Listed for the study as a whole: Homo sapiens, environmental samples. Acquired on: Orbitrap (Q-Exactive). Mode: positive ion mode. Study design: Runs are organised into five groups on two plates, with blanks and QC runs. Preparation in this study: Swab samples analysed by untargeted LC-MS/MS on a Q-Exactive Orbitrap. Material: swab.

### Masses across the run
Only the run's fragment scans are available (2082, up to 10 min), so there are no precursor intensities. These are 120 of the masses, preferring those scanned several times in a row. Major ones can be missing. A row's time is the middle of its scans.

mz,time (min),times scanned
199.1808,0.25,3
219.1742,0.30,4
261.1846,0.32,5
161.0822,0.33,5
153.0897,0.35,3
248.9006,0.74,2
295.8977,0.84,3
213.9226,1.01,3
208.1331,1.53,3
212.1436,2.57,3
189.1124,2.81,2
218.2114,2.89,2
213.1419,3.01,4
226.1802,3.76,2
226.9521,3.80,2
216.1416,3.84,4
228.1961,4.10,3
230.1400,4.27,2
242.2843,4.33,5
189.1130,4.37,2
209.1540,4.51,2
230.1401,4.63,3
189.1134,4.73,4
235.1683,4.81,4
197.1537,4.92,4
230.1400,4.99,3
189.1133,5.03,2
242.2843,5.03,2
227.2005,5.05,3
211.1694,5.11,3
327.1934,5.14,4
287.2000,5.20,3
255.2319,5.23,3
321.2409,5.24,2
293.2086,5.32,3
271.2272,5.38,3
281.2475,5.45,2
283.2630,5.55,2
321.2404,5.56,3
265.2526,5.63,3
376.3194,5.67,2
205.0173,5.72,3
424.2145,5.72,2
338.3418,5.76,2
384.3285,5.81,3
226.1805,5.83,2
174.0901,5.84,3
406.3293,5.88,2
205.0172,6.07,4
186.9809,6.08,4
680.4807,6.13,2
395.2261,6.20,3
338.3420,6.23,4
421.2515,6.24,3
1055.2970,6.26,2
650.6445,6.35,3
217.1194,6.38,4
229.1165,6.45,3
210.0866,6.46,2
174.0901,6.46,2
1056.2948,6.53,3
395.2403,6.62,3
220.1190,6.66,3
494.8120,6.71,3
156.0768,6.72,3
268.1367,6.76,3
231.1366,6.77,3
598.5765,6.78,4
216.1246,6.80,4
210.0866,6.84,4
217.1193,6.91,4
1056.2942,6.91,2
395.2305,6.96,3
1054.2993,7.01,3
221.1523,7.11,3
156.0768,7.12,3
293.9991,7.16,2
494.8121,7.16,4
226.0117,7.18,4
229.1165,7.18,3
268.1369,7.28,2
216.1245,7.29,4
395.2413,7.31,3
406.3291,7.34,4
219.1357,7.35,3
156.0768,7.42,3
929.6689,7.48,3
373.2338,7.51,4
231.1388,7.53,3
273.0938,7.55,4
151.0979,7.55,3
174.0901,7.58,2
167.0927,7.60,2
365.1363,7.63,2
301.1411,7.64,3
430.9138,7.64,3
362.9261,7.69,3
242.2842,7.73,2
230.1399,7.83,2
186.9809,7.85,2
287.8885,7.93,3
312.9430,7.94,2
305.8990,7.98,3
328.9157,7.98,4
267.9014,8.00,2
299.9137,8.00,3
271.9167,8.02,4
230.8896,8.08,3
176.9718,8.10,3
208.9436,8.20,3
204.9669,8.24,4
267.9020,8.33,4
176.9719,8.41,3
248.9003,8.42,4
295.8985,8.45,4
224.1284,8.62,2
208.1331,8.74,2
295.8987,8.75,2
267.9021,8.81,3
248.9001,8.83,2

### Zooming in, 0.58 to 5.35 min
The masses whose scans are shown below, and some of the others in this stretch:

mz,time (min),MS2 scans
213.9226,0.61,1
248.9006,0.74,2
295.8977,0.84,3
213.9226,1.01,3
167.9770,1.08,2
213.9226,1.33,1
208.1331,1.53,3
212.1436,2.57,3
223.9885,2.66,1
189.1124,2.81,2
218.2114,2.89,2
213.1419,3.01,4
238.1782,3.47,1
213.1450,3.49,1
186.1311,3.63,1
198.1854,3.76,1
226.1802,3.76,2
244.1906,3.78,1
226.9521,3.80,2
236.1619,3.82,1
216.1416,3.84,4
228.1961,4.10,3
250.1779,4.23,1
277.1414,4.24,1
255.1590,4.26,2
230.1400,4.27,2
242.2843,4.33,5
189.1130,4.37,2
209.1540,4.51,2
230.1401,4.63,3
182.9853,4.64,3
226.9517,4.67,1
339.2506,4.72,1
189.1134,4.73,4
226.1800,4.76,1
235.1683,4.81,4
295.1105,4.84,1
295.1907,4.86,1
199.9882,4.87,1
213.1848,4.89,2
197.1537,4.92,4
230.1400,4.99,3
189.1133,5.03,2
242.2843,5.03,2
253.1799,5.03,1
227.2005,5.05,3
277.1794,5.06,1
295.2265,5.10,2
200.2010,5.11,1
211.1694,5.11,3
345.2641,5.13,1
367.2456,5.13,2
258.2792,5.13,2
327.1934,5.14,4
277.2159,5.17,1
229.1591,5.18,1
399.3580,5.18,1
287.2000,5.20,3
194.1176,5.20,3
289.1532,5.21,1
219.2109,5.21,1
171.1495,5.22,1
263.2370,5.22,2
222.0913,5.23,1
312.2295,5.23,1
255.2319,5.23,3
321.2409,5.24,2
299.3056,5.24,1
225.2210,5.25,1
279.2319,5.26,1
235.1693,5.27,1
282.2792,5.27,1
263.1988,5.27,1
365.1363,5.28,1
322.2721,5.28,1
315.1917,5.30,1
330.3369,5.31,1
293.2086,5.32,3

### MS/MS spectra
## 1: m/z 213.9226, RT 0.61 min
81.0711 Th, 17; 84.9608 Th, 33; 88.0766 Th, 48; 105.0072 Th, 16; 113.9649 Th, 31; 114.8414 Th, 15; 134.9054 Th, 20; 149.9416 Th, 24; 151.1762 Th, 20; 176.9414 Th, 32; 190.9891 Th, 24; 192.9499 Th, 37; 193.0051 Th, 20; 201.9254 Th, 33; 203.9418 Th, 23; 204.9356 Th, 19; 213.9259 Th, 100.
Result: Reads as inorganic or metal-containing ion. Confidence 0.65.

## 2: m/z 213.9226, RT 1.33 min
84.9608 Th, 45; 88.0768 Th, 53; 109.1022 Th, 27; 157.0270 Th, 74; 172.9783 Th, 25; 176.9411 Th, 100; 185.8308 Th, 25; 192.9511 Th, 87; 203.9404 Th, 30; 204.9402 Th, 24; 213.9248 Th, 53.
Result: Reads as inorganic or metal-containing ion. Confidence 0.80.

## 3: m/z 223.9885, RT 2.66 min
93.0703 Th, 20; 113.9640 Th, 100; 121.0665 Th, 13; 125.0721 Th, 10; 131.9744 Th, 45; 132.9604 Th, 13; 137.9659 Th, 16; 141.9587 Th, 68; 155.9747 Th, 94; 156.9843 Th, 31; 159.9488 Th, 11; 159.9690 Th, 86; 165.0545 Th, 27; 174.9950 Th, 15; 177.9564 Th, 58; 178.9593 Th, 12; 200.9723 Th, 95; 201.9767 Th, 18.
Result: Reads as inorganic or metal-containing ion. Confidence 0.80.

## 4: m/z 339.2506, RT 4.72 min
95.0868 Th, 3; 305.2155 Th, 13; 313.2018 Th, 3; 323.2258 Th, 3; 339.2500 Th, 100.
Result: The ion is C18H36NaO4+. A better scan would help confirm this.

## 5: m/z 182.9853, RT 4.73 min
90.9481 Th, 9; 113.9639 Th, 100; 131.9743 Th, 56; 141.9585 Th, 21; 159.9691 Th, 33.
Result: Reads as inorganic or metal-containing ion. Confidence 0.80.

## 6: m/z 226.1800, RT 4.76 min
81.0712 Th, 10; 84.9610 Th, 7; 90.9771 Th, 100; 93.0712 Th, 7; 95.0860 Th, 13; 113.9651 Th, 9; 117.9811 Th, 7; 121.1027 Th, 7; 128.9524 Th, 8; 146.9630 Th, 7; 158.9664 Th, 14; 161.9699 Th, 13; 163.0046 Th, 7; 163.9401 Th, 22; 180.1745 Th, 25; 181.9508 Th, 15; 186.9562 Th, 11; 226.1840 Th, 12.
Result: The ion is C13H24NO2+. A better scan would help confirm this. Some main peaks are unassigned, so the spectrum may be mixed.

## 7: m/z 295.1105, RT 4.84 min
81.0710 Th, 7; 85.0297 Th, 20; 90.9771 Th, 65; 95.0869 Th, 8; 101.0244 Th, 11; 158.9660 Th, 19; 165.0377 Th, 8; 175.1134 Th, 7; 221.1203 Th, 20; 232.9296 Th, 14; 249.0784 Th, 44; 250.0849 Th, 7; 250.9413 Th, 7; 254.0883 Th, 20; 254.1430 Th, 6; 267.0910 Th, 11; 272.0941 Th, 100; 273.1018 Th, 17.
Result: No formula scored well. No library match.

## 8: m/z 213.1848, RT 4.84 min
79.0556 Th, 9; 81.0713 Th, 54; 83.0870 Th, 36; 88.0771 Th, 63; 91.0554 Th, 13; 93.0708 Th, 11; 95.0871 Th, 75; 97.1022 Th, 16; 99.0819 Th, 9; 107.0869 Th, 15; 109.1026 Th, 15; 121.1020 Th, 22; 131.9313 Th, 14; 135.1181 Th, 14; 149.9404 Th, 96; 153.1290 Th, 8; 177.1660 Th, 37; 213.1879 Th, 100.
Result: No formula scored well. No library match.

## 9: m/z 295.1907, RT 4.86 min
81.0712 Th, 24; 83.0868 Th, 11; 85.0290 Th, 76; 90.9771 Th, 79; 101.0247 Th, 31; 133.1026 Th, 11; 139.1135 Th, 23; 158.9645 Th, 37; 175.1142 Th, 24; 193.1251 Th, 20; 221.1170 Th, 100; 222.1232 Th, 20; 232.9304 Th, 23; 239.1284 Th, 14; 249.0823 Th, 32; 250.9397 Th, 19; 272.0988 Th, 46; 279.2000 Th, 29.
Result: The ion is C17H27O4+.

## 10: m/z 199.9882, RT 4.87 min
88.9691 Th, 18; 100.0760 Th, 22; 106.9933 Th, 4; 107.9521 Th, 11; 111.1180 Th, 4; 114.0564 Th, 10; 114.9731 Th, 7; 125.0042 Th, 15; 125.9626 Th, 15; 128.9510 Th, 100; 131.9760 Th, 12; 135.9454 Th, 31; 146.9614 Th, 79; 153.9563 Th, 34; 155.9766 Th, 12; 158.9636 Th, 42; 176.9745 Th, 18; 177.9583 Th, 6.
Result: Reads as inorganic or metal-containing ion. Confidence 0.80.

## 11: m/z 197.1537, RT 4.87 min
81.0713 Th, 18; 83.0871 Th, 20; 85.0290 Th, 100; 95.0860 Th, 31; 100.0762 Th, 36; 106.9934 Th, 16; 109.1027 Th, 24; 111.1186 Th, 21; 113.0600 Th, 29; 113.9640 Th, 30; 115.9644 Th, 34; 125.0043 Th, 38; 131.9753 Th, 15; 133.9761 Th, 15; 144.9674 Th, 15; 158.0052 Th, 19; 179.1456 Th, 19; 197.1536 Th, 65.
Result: The ion is C12H21O2+.

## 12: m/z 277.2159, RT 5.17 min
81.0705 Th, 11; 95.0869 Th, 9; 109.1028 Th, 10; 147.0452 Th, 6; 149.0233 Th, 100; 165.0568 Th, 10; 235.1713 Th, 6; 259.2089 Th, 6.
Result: The ion is C18H29O2+. A better scan would help confirm this. Some main peaks are unassigned, so the spectrum may be mixed.

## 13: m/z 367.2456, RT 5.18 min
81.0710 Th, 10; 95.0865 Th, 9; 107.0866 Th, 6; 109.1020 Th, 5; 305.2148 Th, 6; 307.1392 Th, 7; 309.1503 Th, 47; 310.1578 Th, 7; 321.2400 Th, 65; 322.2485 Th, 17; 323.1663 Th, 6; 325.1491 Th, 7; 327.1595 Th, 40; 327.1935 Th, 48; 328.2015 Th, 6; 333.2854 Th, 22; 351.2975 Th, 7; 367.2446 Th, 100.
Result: Tentatively bempedoic acid, CC(C)(CCCCCC(O)CCCCCC(C)(C)C(=O)O)C(=O)O or a related isomer (C19H36O5, [M+Na]+).

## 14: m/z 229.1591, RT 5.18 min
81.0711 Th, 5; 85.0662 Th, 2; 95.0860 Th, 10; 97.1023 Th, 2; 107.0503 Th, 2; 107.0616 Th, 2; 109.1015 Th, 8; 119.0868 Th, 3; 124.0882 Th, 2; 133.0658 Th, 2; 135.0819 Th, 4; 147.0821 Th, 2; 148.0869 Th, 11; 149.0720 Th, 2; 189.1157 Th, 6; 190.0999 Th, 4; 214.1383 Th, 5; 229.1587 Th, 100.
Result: The ion is C16H21O+. May be an in-source fragment.

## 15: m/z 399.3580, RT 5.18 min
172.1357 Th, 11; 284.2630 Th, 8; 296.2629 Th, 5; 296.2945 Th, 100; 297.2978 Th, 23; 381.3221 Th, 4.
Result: The ion is C23H47N2O3+. A better scan would help confirm this.

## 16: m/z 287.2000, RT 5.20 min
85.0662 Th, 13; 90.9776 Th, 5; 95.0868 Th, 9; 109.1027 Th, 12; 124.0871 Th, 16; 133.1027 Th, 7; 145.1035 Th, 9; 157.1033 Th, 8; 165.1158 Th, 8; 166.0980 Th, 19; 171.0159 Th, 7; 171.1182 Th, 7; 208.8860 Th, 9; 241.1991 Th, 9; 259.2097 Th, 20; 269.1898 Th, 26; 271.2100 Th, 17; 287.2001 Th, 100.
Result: Best ion formula, uncertain: C19H27O2+. A better scan would help confirm this.

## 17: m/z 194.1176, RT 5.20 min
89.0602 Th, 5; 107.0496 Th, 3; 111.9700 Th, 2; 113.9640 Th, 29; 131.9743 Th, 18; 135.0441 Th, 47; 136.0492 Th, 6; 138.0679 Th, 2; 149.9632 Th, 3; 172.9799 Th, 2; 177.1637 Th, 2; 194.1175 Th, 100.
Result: The ion is C11H16NO2+. A better scan would help confirm this.

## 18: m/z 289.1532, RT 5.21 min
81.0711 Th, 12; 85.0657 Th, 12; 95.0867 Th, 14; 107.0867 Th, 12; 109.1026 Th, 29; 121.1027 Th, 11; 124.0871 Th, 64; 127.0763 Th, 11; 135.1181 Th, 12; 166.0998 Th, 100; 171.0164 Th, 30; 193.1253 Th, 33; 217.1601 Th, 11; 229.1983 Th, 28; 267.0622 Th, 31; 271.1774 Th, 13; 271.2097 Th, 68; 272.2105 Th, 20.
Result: Fragments with one fitting formula: 127.0763 C7H11O2+, 124.0871 C6H10N3+, 85.0657 C5H9O+. No formula scored well. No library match.

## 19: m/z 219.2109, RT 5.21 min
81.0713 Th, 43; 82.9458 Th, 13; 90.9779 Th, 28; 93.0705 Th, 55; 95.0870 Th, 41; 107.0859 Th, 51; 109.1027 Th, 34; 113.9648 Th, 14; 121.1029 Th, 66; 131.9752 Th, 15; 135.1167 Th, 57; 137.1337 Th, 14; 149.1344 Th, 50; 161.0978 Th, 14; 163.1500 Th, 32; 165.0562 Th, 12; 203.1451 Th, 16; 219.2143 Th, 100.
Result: The ion is C16H27+. A better scan would help confirm this.

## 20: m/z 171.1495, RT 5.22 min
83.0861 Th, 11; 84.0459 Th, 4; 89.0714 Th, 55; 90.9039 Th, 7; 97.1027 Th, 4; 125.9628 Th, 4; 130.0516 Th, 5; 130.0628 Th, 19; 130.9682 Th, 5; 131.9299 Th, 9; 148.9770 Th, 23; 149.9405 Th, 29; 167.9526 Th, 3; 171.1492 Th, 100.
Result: Ion C9H19N2O+, likely [M+H]+ of C9H18N2O; structure open.

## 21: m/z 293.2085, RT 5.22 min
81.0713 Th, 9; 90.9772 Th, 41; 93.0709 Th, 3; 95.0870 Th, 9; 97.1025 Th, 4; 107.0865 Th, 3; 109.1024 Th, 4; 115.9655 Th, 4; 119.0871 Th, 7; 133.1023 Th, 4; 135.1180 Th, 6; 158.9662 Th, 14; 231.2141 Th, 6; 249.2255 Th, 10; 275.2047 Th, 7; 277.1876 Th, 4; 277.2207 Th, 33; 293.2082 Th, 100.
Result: Best ion formula, uncertain: C16H30NaO3+. Another ion of the same compound would help confirm this.

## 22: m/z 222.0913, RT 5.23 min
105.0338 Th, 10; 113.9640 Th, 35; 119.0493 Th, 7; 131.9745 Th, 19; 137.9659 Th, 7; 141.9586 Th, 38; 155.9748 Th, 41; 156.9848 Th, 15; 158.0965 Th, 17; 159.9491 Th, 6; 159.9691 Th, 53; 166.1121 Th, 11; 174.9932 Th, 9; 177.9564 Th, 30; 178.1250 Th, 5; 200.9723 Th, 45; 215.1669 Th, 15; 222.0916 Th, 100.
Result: Reads as iron adduct ion (FeC8H22O3+). Confidence 0.62.

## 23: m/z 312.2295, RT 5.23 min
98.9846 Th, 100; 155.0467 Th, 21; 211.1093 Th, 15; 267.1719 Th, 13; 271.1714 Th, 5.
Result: Ion C14H35NO4P+, likely [M+NH4]+ of C14H31O4P; structure open. Confidence 0.71. Likely class: Organic phosphoric acids and derivatives.
Structure candidates for C14H31O4P [M+NH4]+, most likely first:
dibutyl hexyl phosphate, CCCCCCOP(=O)(OCCCC)OCCCC (0.11)
butyl ethyl octyl phosphate, CCCCCCCCOP(=O)(OCC)OCCCC (0.04)
something else (0.85)
Fragment ions:
267.1719 C12H28O4P+ loss of C2H7N
211.1093 C8H20O4P+
155.0467 C4H12O4P+
98.9846 H4O4P+

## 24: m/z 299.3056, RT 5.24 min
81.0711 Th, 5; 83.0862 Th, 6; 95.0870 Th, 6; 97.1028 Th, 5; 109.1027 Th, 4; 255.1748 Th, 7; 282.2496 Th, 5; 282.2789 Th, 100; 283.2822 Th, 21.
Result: The ion is C18H39N2O+. Another ion of the same compound would help confirm this.

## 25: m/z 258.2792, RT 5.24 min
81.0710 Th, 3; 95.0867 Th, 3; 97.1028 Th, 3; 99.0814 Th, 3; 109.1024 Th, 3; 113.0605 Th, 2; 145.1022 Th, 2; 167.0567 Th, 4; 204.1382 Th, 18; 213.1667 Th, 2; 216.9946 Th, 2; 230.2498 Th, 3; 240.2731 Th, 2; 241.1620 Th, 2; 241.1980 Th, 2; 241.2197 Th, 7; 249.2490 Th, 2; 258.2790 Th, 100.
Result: Best ion formula, uncertain: C16H36NO+. A better scan would help confirm this.

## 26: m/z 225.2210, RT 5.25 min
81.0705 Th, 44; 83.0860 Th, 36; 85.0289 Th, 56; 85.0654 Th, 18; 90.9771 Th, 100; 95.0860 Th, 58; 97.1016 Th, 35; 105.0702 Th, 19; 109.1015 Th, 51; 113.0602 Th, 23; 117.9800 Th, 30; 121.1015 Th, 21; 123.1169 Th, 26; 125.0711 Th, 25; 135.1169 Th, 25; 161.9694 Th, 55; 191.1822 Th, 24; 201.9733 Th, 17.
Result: Ion C15H29O+, likely [M+H]+ of C15H28O; structure open. Some main peaks are unassigned, so the spectrum may be mixed.

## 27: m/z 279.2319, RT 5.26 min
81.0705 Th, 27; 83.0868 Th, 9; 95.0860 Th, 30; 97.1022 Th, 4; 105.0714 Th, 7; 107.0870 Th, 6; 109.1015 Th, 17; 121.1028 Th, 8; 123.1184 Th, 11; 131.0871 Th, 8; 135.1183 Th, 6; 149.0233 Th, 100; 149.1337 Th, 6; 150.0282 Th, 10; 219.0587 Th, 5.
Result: The ion is C18H31O2+. A better scan would help confirm this. Some main peaks are unassigned, so the spectrum may be mixed.

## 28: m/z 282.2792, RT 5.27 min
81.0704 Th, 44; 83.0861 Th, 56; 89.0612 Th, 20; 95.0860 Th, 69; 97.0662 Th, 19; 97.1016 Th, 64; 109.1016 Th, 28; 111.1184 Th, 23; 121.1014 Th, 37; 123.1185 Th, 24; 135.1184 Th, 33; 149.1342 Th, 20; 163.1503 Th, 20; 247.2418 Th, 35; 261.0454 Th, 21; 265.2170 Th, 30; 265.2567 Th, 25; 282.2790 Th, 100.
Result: The ion is C18H36NO+. A better scan would help confirm this.

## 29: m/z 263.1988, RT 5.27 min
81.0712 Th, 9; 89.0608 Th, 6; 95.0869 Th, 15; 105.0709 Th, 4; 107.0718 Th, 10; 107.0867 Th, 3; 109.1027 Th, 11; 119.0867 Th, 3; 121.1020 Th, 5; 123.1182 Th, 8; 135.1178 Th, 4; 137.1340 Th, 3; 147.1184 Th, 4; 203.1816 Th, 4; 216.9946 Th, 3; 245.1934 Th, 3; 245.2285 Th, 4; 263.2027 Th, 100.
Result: No formula scored well. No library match.

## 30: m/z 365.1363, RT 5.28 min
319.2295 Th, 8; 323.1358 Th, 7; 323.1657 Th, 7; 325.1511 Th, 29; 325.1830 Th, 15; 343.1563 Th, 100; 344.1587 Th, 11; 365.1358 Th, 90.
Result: The ion is C20H22NaO5+. A better scan would help confirm this. Some main peaks are unassigned, so the spectrum may be mixed.

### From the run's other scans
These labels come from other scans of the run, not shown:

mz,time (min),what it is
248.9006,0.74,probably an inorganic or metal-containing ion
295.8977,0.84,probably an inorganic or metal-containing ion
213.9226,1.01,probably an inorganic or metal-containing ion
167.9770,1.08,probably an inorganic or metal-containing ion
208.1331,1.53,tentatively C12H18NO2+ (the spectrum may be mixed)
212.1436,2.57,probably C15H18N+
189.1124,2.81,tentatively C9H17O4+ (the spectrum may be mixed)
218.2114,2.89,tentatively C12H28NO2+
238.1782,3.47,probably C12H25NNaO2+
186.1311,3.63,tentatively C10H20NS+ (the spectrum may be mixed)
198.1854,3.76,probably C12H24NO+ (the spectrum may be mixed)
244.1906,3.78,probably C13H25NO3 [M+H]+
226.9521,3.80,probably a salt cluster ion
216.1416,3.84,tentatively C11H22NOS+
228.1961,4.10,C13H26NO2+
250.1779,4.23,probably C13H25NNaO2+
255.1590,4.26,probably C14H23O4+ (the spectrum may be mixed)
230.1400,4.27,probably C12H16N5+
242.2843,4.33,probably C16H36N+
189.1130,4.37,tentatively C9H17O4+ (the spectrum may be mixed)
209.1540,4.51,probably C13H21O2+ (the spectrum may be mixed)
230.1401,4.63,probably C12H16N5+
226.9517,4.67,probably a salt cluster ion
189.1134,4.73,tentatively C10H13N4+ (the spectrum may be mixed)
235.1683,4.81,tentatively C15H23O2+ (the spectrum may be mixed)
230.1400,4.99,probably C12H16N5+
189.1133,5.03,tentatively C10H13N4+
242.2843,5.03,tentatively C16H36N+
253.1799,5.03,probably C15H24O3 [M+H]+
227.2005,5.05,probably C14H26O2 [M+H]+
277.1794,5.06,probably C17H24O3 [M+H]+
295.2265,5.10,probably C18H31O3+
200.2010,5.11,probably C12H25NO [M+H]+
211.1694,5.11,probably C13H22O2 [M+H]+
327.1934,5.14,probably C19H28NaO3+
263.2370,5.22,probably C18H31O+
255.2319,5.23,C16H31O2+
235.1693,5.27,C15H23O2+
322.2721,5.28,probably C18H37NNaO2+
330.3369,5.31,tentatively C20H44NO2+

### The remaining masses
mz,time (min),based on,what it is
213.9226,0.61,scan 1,probably an inorganic or metal-containing ion
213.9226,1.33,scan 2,probably an inorganic or metal-containing ion
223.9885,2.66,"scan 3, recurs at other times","probably an inorganic or metal-containing ion (perhaps background, or a peak's tail)"
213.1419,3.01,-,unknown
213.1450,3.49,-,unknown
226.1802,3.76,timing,probably [M+H-H2O]+ of the molecule that gives 244.1906 (C13H25NO3)
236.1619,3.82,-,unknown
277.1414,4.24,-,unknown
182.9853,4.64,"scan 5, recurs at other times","probably an inorganic or metal-containing ion (perhaps background, or a peak's tail)"
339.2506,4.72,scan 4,probably C18H36NaO4+
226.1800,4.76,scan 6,probably C13H24NO2+ (the spectrum may be mixed)
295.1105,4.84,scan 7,unknown
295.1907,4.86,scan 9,probably C17H27O4+
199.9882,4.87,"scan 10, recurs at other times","probably an inorganic or metal-containing ion (perhaps background, or a peak's tail)"
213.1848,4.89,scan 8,unknown
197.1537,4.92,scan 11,probably C12H21O2+
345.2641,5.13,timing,probably [M+H]+ of the molecule that gives 367.2456 (tentatively bempedoic acid or an isomer)
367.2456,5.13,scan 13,"tentatively bempedoic acid or an isomer, C19H36O5 [M+Na]+"
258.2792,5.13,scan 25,tentatively C16H36NO+
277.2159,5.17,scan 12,probably C18H29O2+ (the spectrum may be mixed)
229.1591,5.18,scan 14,probably C16H21O+
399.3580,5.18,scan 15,probably C23H47N2O3+
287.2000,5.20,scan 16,tentatively C19H27O2+
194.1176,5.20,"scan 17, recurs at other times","probably C11H16NO2+ (perhaps background, or a peak's tail)"
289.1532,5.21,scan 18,unknown
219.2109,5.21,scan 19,probably C16H27+
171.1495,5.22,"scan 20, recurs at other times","probably C9H18N2O [M+H]+ (perhaps background, or a peak's tail)"
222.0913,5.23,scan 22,probably an iron adduct ion
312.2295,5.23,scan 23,probably C14H31O4P [M+NH4]+
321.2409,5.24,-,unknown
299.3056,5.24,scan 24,probably C18H39N2O+
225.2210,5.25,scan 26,probably C15H28O [M+H]+ (the spectrum may be mixed)
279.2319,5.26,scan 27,probably C18H31O2+ (the spectrum may be mixed)
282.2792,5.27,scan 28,probably C18H36NO+
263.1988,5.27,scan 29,unknown
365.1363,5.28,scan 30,probably C20H22NaO5+ (the spectrum may be mixed)
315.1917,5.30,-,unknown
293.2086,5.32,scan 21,tentatively C16H30NaO3+

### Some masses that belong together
- At 3.78 min, 2 masses probably come from one molecule, C13H25NO3: 244.1906 [M+H]+ and 226.1802 [M+H-H2O]+.
- At 5.13 min, 2 masses probably come from one molecule, tentatively bempedoic acid or an isomer (C19H36O5): 367.2456 [M+Na]+ and 345.2641 [M+H]+.